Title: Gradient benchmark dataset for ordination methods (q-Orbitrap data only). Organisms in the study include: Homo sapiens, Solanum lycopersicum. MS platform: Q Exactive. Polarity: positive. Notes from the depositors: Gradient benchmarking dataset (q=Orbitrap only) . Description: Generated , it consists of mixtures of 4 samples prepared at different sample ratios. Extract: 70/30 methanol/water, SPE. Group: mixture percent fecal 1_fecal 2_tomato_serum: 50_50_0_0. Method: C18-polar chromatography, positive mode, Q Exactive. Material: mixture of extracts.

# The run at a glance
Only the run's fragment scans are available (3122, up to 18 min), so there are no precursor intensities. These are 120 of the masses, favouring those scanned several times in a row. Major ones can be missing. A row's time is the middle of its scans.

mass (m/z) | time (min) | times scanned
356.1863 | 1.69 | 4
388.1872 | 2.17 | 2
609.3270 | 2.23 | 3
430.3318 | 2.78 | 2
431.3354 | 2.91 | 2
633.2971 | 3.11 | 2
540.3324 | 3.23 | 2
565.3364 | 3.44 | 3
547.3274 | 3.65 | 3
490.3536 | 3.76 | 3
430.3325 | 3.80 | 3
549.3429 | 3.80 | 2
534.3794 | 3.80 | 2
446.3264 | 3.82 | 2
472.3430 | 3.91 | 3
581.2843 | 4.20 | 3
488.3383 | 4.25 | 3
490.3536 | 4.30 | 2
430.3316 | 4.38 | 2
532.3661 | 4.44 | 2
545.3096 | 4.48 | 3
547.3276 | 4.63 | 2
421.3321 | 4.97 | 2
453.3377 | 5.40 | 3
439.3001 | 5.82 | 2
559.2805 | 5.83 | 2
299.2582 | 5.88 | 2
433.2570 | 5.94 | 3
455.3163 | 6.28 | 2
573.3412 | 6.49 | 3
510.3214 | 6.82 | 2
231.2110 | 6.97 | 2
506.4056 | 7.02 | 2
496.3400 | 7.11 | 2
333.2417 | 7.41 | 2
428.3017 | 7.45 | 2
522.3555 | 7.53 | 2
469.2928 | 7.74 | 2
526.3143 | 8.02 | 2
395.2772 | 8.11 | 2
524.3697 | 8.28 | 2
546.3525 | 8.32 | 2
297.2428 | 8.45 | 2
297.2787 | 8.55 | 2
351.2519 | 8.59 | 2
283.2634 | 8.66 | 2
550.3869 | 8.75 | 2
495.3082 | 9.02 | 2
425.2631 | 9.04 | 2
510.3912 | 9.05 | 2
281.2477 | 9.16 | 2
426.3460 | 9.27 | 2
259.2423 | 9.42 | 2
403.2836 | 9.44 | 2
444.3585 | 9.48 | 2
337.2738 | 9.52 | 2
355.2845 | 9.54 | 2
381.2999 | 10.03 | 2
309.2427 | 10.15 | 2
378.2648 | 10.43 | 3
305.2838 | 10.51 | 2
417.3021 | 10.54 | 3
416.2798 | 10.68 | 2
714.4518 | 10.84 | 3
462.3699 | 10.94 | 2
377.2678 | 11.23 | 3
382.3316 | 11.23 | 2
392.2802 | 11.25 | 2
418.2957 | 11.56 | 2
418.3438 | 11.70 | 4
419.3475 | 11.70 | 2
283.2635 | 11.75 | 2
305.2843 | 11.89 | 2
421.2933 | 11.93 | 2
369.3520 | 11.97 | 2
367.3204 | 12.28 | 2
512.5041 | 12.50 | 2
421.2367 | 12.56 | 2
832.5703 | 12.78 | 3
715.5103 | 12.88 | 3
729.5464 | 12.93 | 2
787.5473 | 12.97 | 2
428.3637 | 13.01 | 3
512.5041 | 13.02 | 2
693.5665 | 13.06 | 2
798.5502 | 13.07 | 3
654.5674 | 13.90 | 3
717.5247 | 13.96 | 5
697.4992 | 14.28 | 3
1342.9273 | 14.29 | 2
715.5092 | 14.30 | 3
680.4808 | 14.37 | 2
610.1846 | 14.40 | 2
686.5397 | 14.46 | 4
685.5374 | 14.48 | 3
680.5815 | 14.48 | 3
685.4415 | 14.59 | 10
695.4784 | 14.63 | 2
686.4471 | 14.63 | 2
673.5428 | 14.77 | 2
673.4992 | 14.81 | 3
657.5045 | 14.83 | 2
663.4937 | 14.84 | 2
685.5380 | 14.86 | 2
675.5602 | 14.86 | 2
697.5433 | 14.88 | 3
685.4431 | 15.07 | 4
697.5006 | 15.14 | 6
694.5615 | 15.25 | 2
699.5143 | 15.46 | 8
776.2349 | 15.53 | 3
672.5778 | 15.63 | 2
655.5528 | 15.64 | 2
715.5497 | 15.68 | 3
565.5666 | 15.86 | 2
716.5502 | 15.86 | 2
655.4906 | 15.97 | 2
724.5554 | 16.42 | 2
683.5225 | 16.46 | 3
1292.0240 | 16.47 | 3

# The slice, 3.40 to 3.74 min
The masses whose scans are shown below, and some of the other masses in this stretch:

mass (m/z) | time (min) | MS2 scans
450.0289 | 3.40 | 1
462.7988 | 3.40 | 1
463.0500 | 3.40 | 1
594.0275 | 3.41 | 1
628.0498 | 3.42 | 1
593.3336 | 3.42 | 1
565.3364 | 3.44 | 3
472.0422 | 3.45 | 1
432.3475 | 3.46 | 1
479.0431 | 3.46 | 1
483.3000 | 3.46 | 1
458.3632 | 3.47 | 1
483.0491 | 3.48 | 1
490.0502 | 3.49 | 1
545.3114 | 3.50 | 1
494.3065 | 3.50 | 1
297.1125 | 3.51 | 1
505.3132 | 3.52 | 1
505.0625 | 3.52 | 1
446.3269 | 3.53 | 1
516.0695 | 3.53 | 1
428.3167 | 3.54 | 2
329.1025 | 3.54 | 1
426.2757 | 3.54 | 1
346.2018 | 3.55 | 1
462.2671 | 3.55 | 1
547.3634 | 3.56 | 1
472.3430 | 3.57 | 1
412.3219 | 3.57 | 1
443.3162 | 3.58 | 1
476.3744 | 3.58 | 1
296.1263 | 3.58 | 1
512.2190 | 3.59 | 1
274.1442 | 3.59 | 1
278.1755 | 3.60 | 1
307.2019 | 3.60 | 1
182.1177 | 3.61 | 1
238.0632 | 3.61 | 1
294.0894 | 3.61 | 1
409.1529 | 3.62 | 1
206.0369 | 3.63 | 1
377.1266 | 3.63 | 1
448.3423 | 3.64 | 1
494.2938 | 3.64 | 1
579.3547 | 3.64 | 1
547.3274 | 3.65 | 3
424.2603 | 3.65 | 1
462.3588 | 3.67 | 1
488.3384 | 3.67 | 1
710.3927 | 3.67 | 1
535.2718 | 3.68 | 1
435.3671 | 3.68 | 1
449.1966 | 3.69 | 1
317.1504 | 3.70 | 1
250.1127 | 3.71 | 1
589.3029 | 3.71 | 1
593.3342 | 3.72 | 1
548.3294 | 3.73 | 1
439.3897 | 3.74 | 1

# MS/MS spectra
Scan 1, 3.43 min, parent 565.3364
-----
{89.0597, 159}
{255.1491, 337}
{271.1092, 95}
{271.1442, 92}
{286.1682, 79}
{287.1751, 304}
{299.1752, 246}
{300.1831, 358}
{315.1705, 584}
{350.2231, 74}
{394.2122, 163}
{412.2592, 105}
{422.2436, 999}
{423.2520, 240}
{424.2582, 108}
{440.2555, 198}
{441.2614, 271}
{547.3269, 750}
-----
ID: Ion formula probably C32H45N4O5+. This scan alone may not settle the call.
Fragment ions: 255.1491: C16H19N2O+; 271.1442: C16H19N2O2+; 287.1751: C17H23N2O2+; 299.1752: C18H23N2O2+; 300.1831: C18H24N2O2+•; 315.1705: C18H23N2O3+; 350.2231: C22H28N3O+; 394.2122: C23H28N3O3+ (loss of C9H17NO2); 412.2592: C24H34N3O3+ (loss of C8H11NO2); 422.2436: C25H32N3O3+ (loss of C7H13NO2); 440.2555: C25H34N3O4+ (loss of C7H11NO); 441.2614: C25H35N3O4+•; 547.3269: C32H43N4O4+ (loss of H2O)

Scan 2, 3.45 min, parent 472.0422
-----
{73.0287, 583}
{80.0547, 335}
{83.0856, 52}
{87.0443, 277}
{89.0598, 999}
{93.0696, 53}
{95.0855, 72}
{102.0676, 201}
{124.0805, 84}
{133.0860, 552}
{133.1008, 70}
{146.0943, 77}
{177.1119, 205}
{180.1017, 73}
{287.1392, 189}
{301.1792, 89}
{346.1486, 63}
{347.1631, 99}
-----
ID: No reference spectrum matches. Formula candidates: C13H19N3O12PS+, score 0.14. By mass alone: 133.1008 C10H13+, 133.0860 C6H13O3+, 95.0855 C7H11+, 93.0696 C7H9+, 89.0598 C4H9O2+, 87.0443 C4H7O2+, 83.0856 C6H11+, 73.0287 C3H5O2+. Possible markers: 133.0860 (polyethylene glycol unit), 89.0598 (polyethylene glycol unit).

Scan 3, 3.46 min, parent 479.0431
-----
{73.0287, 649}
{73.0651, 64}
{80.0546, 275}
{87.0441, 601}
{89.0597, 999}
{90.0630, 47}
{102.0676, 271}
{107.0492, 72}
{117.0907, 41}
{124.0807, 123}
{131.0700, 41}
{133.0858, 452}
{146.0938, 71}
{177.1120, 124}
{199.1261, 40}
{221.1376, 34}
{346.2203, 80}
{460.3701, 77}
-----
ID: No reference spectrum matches. Formula candidates: C13H20O17P+, score 0.20; C16H19N2O11S2+, score 0.12. By mass alone: 133.0858 C6H13O3+, 107.0492 C7H7O+, 89.0597 C4H9O2+, 87.0441 C4H7O2+, 73.0651 C4H9O+, 73.0287 C3H5O2+. Possible markers: 133.0858 (polyethylene glycol unit), 89.0597 (polyethylene glycol unit).

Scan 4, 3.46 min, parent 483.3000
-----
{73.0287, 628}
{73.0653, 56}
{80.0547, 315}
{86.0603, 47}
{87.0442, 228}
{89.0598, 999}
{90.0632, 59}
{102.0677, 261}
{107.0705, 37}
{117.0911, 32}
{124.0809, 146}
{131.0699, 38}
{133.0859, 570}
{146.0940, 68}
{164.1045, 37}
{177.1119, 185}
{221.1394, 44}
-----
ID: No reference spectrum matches. Formula: undetermined. By mass alone: 133.0859 C6H13O3+, 89.0598 C4H9O2+, 87.0442 C4H7O2+, 73.0653 C4H9O+, 73.0287 C3H5O2+. Possible markers: 133.0859 (polyethylene glycol unit), 89.0598 (polyethylene glycol unit).

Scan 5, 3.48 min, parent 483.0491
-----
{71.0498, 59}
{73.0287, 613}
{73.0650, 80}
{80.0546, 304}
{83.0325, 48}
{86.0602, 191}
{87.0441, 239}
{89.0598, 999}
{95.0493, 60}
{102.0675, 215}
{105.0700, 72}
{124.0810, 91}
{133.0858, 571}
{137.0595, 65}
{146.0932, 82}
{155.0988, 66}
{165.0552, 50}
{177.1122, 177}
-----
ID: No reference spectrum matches. Formula: undetermined. By mass alone: 133.0858 C6H13O3+, 105.0700 C8H9+, 95.0493 C6H7O+, 89.0598 C4H9O2+, 87.0441 C4H7O2+, 86.0602 C4H8NO+, 73.0650 C4H9O+, 73.0287 C3H5O2+. Possible markers: 133.0858 (polyethylene glycol unit), 89.0598 (polyethylene glycol unit).

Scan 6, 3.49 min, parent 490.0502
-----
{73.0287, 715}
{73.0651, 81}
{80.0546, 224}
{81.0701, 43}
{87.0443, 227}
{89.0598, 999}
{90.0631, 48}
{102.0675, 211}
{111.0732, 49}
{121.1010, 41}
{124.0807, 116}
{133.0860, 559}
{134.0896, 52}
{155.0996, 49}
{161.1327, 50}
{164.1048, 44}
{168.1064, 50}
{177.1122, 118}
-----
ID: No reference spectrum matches. Formula: undetermined. By mass alone: 161.1327 C12H17+, 133.0860 C6H13O3+, 89.0598 C4H9O2+, 87.0443 C4H7O2+, 73.0651 C4H9O+, 73.0287 C3H5O2+. Possible markers: 133.0860 (polyethylene glycol unit), 89.0598 (polyethylene glycol unit).

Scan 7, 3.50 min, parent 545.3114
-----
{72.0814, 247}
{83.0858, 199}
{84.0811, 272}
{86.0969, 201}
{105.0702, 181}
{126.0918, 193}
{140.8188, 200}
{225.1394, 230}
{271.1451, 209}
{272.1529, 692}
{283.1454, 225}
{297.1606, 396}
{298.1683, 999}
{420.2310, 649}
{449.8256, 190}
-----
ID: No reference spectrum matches. Formula: undetermined. By mass alone: 126.0918 C7H12NO+, 105.0702 C8H9+, 86.0969 C5H12N+, 84.0811 C5H10N+, 83.0858 C6H11+. Possible markers: 86.0969 (leucine or isoleucine immonium), 84.0811 (lysine or pipecolate immonium).

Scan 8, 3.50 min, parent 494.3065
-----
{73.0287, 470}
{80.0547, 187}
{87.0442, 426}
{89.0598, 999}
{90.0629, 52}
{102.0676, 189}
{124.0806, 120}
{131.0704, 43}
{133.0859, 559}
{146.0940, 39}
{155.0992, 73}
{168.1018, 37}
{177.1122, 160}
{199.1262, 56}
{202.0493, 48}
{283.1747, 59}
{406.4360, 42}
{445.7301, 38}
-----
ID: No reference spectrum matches. Formula: undetermined. By mass alone: 133.0859 C6H13O3+, 89.0598 C4H9O2+, 87.0442 C4H7O2+, 73.0287 C3H5O2+. Possible markers: 133.0859 (polyethylene glycol unit), 89.0598 (polyethylene glycol unit).

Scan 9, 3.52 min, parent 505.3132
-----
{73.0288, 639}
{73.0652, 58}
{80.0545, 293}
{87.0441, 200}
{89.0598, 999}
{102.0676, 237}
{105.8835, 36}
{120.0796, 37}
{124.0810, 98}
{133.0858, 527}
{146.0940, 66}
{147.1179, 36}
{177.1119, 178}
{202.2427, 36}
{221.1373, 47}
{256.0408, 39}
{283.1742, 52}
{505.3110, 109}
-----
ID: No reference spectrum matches. Formula: undetermined. By mass alone: 133.0858 C6H13O3+, 89.0598 C4H9O2+, 87.0441 C4H7O2+, 73.0652 C4H9O+, 73.0288 C3H5O2+. Possible markers: 133.0858 (polyethylene glycol unit), 89.0598 (polyethylene glycol unit).

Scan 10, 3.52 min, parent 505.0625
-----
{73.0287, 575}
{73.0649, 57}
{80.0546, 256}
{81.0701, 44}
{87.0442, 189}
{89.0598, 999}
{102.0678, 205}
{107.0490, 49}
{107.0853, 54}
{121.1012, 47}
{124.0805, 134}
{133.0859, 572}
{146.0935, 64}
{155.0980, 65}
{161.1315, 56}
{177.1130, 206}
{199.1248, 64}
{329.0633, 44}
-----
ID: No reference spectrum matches. Formula: undetermined. By mass alone: 133.0859 C6H13O3+, 107.0853 C8H11+, 89.0598 C4H9O2+, 87.0442 C4H7O2+, 73.0649 C4H9O+, 73.0287 C3H5O2+. Possible markers: 133.0859 (polyethylene glycol unit), 89.0598 (polyethylene glycol unit).

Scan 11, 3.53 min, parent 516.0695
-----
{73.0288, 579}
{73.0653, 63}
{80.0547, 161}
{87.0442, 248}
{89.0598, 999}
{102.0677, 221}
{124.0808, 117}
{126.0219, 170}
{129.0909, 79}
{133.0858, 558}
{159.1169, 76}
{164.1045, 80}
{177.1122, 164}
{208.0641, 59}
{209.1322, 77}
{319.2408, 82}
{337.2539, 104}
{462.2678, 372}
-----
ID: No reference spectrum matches. Formula: undetermined. By mass alone: 159.1169 C12H15+, 133.0858 C6H13O3+, 129.0909 C7H13O2+, 89.0598 C4H9O2+, 87.0442 C4H7O2+, 73.0653 C4H9O+, 73.0288 C3H5O2+. Possible markers: 133.0858 (polyethylene glycol unit), 89.0598 (polyethylene glycol unit).

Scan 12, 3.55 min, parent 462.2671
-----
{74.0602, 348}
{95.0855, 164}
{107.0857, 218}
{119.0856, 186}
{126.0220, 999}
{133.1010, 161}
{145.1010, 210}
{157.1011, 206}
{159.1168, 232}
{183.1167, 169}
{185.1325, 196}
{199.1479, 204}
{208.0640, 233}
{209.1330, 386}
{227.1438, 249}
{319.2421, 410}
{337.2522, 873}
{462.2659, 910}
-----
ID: Ion formula probably C26H40NO4S+.
Fragment ions: 74.0602: C3H8NO+; 95.0855: C7H11+; 107.0857: C8H11+; 119.0856: C9H11+; 126.0220: C2H8NO3S+; 133.1010: C10H13+; 145.1010: C11H13+; 157.1011: C12H13+; 159.1168: C12H15+; 183.1167: C14H15+; 185.1325: C14H17+; 199.1479: C15H19+; 208.0640: C7H14NO4S+; 209.1330: C16H17+; 227.1438: C16H19O+; 319.2421: C24H31+; 337.2522: C24H33O+ (loss of C2H7NO3S); 462.2659: C26H40NO4S+ precursor

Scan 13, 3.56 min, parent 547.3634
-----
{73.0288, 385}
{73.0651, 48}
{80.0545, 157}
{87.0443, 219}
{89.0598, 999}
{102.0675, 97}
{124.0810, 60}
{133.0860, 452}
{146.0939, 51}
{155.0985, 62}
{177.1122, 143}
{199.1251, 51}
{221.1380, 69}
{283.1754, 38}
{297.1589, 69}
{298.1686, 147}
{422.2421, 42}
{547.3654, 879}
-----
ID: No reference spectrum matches. Formula: undetermined. By mass alone: 133.0860 C6H13O3+, 89.0598 C4H9O2+, 87.0443 C4H7O2+, 73.0288 C3H5O2+. Possible markers: 133.0860 (polyethylene glycol unit), 89.0598 (polyethylene glycol unit).

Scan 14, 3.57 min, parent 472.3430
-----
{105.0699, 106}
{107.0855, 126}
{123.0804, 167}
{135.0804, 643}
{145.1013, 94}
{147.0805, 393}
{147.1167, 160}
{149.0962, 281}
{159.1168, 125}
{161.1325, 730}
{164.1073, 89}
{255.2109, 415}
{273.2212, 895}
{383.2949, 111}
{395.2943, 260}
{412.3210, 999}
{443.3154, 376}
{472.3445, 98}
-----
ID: Ion formula C29H46NO4+; adduct and structure open.
Fragment ions: 105.0699: C8H9+; 107.0855: C8H11+; 123.0804: C8H11O+; 135.0804: C9H11O+; 145.1013: C11H13+; 147.0805: C10H11O+; 147.1167: C11H15+; 149.0962: C10H13O+; 159.1168: C12H15+; 161.1325: C12H17+; 164.1073: C10H14NO+; 255.2109: C19H27+; 273.2212: C19H29O+ (loss of C10H17NO3); 383.2949: C26H39O2+ (loss of C3H7NO2); 395.2943: C27H39O2+ (loss of C2H7NO2); 412.3210: C27H42NO2+ (loss of C2H4O2); 443.3154: C28H43O4+ (loss of CH3N); 472.3445: C29H46NO4+ precursor

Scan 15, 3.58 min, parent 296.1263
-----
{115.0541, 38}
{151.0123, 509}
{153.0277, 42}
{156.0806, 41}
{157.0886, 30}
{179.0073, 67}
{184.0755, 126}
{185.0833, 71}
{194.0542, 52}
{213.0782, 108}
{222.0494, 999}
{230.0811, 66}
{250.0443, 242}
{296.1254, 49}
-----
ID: Ion formula C16H19NNaO3+; adduct and structure open. This ion alone may not settle the call. Much of the strong signal is not assigned to this ion.

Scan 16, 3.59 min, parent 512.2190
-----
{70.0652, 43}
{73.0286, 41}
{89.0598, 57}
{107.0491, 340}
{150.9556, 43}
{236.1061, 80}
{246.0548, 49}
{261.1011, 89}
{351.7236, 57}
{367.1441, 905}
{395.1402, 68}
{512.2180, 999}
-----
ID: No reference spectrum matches. Formula: undetermined. By mass alone: 107.0491 C7H7O+, 89.0598 C4H9O2+.

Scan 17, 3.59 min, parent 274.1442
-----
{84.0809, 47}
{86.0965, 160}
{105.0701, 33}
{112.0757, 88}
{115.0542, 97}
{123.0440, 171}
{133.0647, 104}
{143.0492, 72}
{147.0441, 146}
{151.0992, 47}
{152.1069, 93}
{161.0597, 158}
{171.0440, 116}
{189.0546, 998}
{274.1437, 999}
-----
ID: Tentatively O=C(C=CC=Cc1ccc(O)c(O)c1)N1CCCCC1 or a related isomer (C16H19NO3, [M+H]+).
Fragment ions: 84.0809: C5H10N+ (loss of C11H10O3); 86.0965: C5H12N+ (loss of C11H8O3); 112.0757: C6H10NO+ (loss of C10H10O2); 115.0542: C9H7+ (loss of C7H13NO3); 123.0440: C7H7O2+ (loss of C9H13NO); 133.0647: C9H9O+ (loss of C7H11NO2); 143.0492: C10H7O+ (loss of C6H13NO2); 147.0441: C9H7O2+ (loss of C7H13NO); 152.1069: C9H14NO+ (loss of C7H6O2); 161.0597: C10H9O2+ (loss of C6H11NO); 171.0440: C11H7O2+ (loss of C5H13NO); 189.0546: C11H9O3+ (loss of C5H11N); 274.1437: C16H20NO3+ precursor
Structure candidates for C16H19NO3 [M+H]+, most likely first: O=C(C=CC=Cc1ccc(O)c(O)c1)N1CCCCC1 0.38; O=C(C=CC=Cc1cccc(O)c1O)N1CCCCC1 (in silico) 0.03; none of these 0.59

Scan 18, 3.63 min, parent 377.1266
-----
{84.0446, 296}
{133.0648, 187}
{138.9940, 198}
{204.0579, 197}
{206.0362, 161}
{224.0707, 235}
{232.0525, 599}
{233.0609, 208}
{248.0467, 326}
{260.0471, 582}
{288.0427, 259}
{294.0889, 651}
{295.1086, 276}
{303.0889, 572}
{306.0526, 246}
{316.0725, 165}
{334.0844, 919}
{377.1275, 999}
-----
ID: C19H22ClN2O4+; most likely C19H21ClN2O4 as [M+H]+. No structure assigned.
Fragment ions: 84.0446: C4H6NO+; 133.0648: C9H9O+; 138.9940: C7H4ClO+; 204.0579: C12H11ClN+ (loss of C7H11NO4); 206.0362: C11H9ClNO+ (loss of C8H13NO3); 224.0707: C14H10NO2+ (loss of C5H12ClNO2); 232.0525: C13H11ClNO+ (loss of C6H11NO3); 233.0609: C13H12ClNO+•; 248.0467: C13H11ClNO2+ (loss of C6H11NO2); 260.0471: C14H11ClNO2+ (loss of C5H11NO2); 288.0427: C15H11ClNO3+ (loss of C4H11NO); 294.0889: C15H17ClNO3+ (loss of C4H5NO); 295.1086: C17H15N2O3+; 303.0889: C16H16ClN2O2+ (loss of C3H6O2); 306.0526: C15H13ClNO4+ (loss of C4H9N); 334.0844: C17H17ClNO4+ (loss of C2H5N); 377.1275: C19H22ClN2O4+ precursor
Structure candidates for C19H23ClN2O5 [M+H-H2O]+, most likely first: CCOC(=O)C1C(COCCN)=NC(C)=C(C(=O)O)C1c1ccccc1Cl (in silico) 0.19; none of these 0.81

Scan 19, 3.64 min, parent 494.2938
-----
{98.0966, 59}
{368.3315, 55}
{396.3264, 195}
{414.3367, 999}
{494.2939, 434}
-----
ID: C27H44NO5S+; most likely C27H43NO5S as [M+H]+. No structure assigned.
Fragment ions: 98.0966: C6H12N+; 368.3315: C26H42N+ (loss of CH2O5S); 396.3264: C27H42NO+ (loss of H2O4S); 414.3367: C27H44NO2+ (loss of SO3); 494.2939: C27H44NO5S+ precursor
Structure candidates for C27H43NO5S [M+H]+, most likely first: CC1CCC2C(C)C3CCC4C(CC5C4CC(=O)C4CC(OS(=O)(=O)O)CCC45C)C3CN2C1 (in silico) 0.10; CC1CCC2C(C)C3CCC4C(CC5C4CC(OS(=O)(=O)O)C4CC(=O)CCC45C)C3CN2C1 (in silico) 0.03; none of these 0.87

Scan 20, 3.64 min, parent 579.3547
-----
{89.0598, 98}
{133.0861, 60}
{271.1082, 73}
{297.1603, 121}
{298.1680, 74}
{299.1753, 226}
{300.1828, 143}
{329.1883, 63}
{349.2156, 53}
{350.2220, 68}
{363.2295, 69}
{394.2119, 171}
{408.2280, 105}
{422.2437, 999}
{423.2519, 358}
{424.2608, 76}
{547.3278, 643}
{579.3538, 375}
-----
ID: Ion formula probably C33H47N4O5+.
Fragment ions: 271.1082: C15H15N2O3+; 297.1603: C18H21N2O2+; 299.1753: C18H23N2O2+; 300.1828: C18H24N2O2+•; 349.2156: C24H29O2+; 350.2220: C22H28N3O+; 394.2119: C23H28N3O3+ (loss of C10H19NO2); 408.2280: C24H30N3O3+ (loss of C9H17NO2); 422.2437: C25H32N3O3+ (loss of C8H15NO2); 547.3278: C32H43N4O4+ (loss of CH4O); 579.3538: C33H47N4O5+ precursor

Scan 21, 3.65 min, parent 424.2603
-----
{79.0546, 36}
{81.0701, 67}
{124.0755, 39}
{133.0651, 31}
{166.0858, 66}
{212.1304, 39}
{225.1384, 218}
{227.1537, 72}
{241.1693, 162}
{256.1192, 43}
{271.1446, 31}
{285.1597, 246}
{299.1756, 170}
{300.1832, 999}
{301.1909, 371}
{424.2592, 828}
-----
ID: Ion formula probably C25H34N3O3+. May be an in-source fragment.
Fragment ions: 81.0701: C6H9+; 166.0858: C9H12NO2+; 225.1384: C15H17N2+ (loss of C10H17NO3); 227.1537: C15H19N2+ (loss of C10H15NO3); 241.1693: C16H21N2+ (loss of C9H13NO3); 285.1597: C17H21N2O2+ (loss of C8H13NO); 299.1756: C18H23N2O2+ (loss of C7H11NO); 300.1832: C18H24N2O2+•; 301.1909: C18H25N2O2+ (loss of C7H9NO); 424.2592: C25H34N3O3+ precursor

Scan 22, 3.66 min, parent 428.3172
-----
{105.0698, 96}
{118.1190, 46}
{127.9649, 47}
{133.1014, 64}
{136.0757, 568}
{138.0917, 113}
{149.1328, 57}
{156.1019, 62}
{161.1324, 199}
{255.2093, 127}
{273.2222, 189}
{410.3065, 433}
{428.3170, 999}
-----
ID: Ion formula C27H42NO3+; adduct and structure open. Class: Steroids and steroid derivatives.
Fragment ions: 105.0698: C8H9+; 133.1014: C10H13+; 136.0757: C8H10NO+; 138.0917: C8H12NO+; 149.1328: C11H17+; 156.1019: C8H14NO2+; 161.1324: C12H17+; 273.2222: C19H29O+ (loss of C8H13NO2); 410.3065: C27H40NO2+ (loss of H2O); 428.3170: C27H42NO3+ precursor

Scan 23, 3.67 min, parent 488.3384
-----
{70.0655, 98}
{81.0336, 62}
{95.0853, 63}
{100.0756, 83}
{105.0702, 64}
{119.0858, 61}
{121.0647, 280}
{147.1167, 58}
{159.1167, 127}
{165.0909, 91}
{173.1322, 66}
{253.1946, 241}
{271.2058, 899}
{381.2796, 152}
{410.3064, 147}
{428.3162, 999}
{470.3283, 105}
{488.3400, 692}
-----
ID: Ion formula C29H46NO5+; adduct and structure open.
Fragment ions: 70.0655: C4H8N+; 81.0336: C5H5O+; 95.0853: C7H11+; 100.0756: C5H10NO+; 105.0702: C8H9+; 119.0858: C9H11+; 121.0647: C8H9O+; 147.1167: C11H15+; 159.1167: C12H15+; 165.0909: C10H13O2+; 173.1322: C13H17+; 253.1946: C19H25+; 271.2058: C19H27O+; 381.2796: C26H37O2+ (loss of C3H9NO3); 410.3064: C27H40NO2+ (loss of C2H6O3); 428.3162: C27H42NO3+ (loss of C2H4O2); 470.3283: C29H44NO4+ (loss of H2O); 488.3400: C29H46NO5+ precursor

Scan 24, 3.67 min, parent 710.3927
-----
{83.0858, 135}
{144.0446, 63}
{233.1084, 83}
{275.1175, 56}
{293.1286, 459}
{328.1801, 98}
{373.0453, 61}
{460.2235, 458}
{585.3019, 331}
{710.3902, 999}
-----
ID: Ion formula probably C41H52N5O6+.
Fragment ions: 83.0858: C6H11+; 144.0446: C9H6NO+; 233.1084: C16H13N2+; 275.1175: C18H15N2O+; 293.1286: C18H17N2O2+; 328.1801: C22H22N3+; 460.2235: C27H30N3O4+; 710.3902: C41H52N5O6+ precursor

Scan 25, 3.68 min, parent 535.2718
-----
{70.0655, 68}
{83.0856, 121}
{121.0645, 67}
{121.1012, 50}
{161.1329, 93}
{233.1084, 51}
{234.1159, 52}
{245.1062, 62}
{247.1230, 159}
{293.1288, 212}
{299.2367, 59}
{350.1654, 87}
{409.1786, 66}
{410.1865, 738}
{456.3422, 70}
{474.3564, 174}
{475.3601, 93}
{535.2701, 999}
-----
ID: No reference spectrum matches. Formula: undetermined. By mass alone: 161.1329 C12H17+, 121.0645 C8H9O+, 83.0856 C6H11+, 70.0655 C4H8N+.

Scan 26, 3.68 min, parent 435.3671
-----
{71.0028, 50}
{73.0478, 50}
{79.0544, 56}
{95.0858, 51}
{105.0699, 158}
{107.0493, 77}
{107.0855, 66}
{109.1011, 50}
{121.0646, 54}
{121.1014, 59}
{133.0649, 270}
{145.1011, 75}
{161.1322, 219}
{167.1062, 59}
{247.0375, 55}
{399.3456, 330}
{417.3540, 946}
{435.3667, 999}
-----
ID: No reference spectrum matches. Formula: undetermined. Neutral losses: 2 H2O to 399.3456. By mass alone: 161.1322 C12H17+, 145.1011 C11H13+, 121.0646 C8H9O+, 109.1011 C8H13+, 107.0855 C8H11+, 107.0493 C7H7O+, 105.0699 C8H9+, 95.0858 C7H11+, 79.0544 C6H7+.

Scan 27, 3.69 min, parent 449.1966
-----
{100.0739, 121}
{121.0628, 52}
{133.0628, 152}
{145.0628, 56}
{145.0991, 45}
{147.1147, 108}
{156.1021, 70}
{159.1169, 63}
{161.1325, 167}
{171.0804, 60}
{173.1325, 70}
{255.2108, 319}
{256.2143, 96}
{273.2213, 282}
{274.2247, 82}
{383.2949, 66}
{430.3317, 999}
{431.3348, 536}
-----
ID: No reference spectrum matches. Formula: undetermined. By mass alone: 173.1325 C13H17+, 161.1325 C12H17+, 159.1169 C12H15+, 156.1021 C8H14NO2+.

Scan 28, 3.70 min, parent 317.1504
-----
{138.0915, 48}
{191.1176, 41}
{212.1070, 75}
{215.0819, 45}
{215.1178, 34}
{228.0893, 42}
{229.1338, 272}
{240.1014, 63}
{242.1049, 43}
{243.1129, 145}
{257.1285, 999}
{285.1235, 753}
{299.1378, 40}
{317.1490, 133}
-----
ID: C17H21N2O4+; most likely C17H20N2O4 as [M+H]+. No structure assigned.
Fragment ions: 138.0915: C8H12NO+ (loss of C9H9NO3); 191.1176: C11H15N2O+ (loss of C6H6O3); 212.1070: C14H14NO+ (loss of C3H7NO3); 215.0819: C12H11N2O2+ (loss of C5H10O2); 229.1338: C14H17N2O+ (loss of C3H4O3); 240.1014: C15H14NO2+ (loss of C2H7NO2); 243.1129: C14H15N2O2+ (loss of C3H6O2); 257.1285: C15H17N2O2+ (loss of C2H4O2); 285.1235: C16H17N2O3+ (loss of CH4O); 317.1490: C17H21N2O4+ precursor

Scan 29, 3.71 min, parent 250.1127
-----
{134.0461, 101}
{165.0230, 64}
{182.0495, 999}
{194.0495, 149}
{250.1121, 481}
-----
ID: C11H16N5S+; most likely C11H15N5S as [M+H]+. No structure assigned.
Fragment ions: 134.0461: C5H4N5+ (loss of C6H12S); 165.0230: C6H5N4S+ (loss of C5H11N); 182.0495: C6H8N5S+ (loss of C5H8); 194.0495: C7H8N5S+ (loss of C4H8); 250.1121: C11H16N5S+ precursor
Structure candidates for C11H15N5S [M+H]+, most likely first: N-(3-methylbut-2-enyl)-2-methylsulfanyl-7H-purin-6-amine, CSc1nc(NCC=C(C)C)c2[nH]cnc2n1 0.18; none of these 0.82

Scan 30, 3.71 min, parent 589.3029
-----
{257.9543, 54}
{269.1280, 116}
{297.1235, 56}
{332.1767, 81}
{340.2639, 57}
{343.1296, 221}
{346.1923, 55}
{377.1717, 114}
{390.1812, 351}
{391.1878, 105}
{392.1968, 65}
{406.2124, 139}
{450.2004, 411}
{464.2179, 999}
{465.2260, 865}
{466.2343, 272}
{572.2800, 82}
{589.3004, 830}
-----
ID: C33H41N4O6+; most likely C33H40N4O6 as [M+H]+. No structure assigned.
Fragment ions: 269.1280: C16H17N2O2+; 297.1235: C17H17N2O3+; 332.1767: C21H22N3O+; 340.2639: C23H34NO+; 343.1296: C18H19N2O5+; 346.1923: C22H24N3O+; 377.1717: C19H25N2O6+; 390.1812: C23H24N3O3+ (loss of C10H17NO3); 391.1878: C20H27N2O6+ (loss of C13H14N2); 392.1968: C23H26N3O3+ (loss of C10H15NO3); 406.2124: C24H28N3O3+ (loss of C9H13NO3); 464.2179: C26H30N3O5+ (loss of C7H11NO); 466.2343: C26H32N3O5+ (loss of C7H9NO); 589.3004: C33H41N4O6+ precursor
Structure candidates for C33H40N4O6 [M+H]+, most likely first: CCC1=C(C)C(=CC2=NC(=Cc3[nH]c(CC4NC(=O)C(C)=C4CC)c(C)c3CCC(=O)O)C(CCC(=O)O)=C2C)NC1=O (in silico) 0.14; none of these 0.86

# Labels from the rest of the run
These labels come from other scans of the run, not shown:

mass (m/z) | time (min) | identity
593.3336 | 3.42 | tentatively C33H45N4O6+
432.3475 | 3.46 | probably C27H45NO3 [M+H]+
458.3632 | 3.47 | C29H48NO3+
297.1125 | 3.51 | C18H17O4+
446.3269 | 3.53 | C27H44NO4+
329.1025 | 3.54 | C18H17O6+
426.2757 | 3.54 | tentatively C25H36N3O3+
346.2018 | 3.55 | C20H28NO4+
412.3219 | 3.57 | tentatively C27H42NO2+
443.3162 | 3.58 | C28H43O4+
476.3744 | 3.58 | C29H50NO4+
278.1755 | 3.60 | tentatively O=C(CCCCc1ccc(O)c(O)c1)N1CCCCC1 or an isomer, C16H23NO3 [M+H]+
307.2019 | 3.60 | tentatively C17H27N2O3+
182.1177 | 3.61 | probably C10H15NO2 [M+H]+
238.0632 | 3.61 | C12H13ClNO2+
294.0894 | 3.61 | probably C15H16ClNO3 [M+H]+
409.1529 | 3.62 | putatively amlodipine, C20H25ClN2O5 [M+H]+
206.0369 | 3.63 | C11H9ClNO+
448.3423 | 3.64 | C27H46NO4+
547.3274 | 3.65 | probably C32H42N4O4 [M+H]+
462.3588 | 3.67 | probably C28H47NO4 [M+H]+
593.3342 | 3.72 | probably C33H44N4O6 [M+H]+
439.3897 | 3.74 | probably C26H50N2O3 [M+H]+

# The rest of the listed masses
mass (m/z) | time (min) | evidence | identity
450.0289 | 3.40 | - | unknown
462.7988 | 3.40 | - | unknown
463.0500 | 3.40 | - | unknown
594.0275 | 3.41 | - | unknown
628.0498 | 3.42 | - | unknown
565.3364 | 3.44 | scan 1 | tentatively C32H45N4O5+
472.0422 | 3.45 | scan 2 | unknown
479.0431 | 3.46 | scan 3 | unknown
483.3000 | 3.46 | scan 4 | unknown
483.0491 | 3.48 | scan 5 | unknown
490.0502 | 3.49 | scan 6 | unknown
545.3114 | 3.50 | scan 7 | unknown
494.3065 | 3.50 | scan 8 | unknown
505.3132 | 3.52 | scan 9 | unknown
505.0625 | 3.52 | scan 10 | unknown
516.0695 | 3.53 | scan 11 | unknown
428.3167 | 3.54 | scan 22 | C27H42NO3+
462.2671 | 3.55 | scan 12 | tentatively C26H40NO4S+
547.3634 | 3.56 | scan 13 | unknown
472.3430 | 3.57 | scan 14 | C29H46NO4+
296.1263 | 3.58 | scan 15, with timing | probably [M+Na]+ of the molecule that gives 274.1442 (tentatively O=C(C=CC=Cc1ccc(O)c(O)c1)N1CCCCC1 or an isomer)
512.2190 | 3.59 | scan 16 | unknown
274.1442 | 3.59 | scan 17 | tentatively O=C(C=CC=Cc1ccc(O)c(O)c1)N1CCCCC1 or an isomer, C16H19NO3 [M+H]+
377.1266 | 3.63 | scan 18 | probably C19H21ClN2O4 [M+H]+
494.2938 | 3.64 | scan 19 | probably C27H43NO5S [M+H]+
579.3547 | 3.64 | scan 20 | tentatively C33H47N4O5+
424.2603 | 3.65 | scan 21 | tentatively C25H34N3O3+
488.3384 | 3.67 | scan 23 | C29H46NO5+
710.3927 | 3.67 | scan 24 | tentatively C41H52N5O6+
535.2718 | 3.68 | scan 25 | unknown
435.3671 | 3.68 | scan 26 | unknown
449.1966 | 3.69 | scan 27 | unknown
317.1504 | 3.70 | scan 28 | probably C17H20N2O4 [M+H]+
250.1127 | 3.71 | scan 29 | probably C11H15N5S [M+H]+
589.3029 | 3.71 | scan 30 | probably C33H40N4O6 [M+H]+
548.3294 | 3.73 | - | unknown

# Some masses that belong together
- At 3.59 min, 2 masses probably come from one molecule, tentatively O=C(C=CC=Cc1ccc(O)c(O)c1)N1CCCCC1 or an isomer (C16H19NO3): 274.1442 [M+H]+ and 296.1263 [M+Na]+.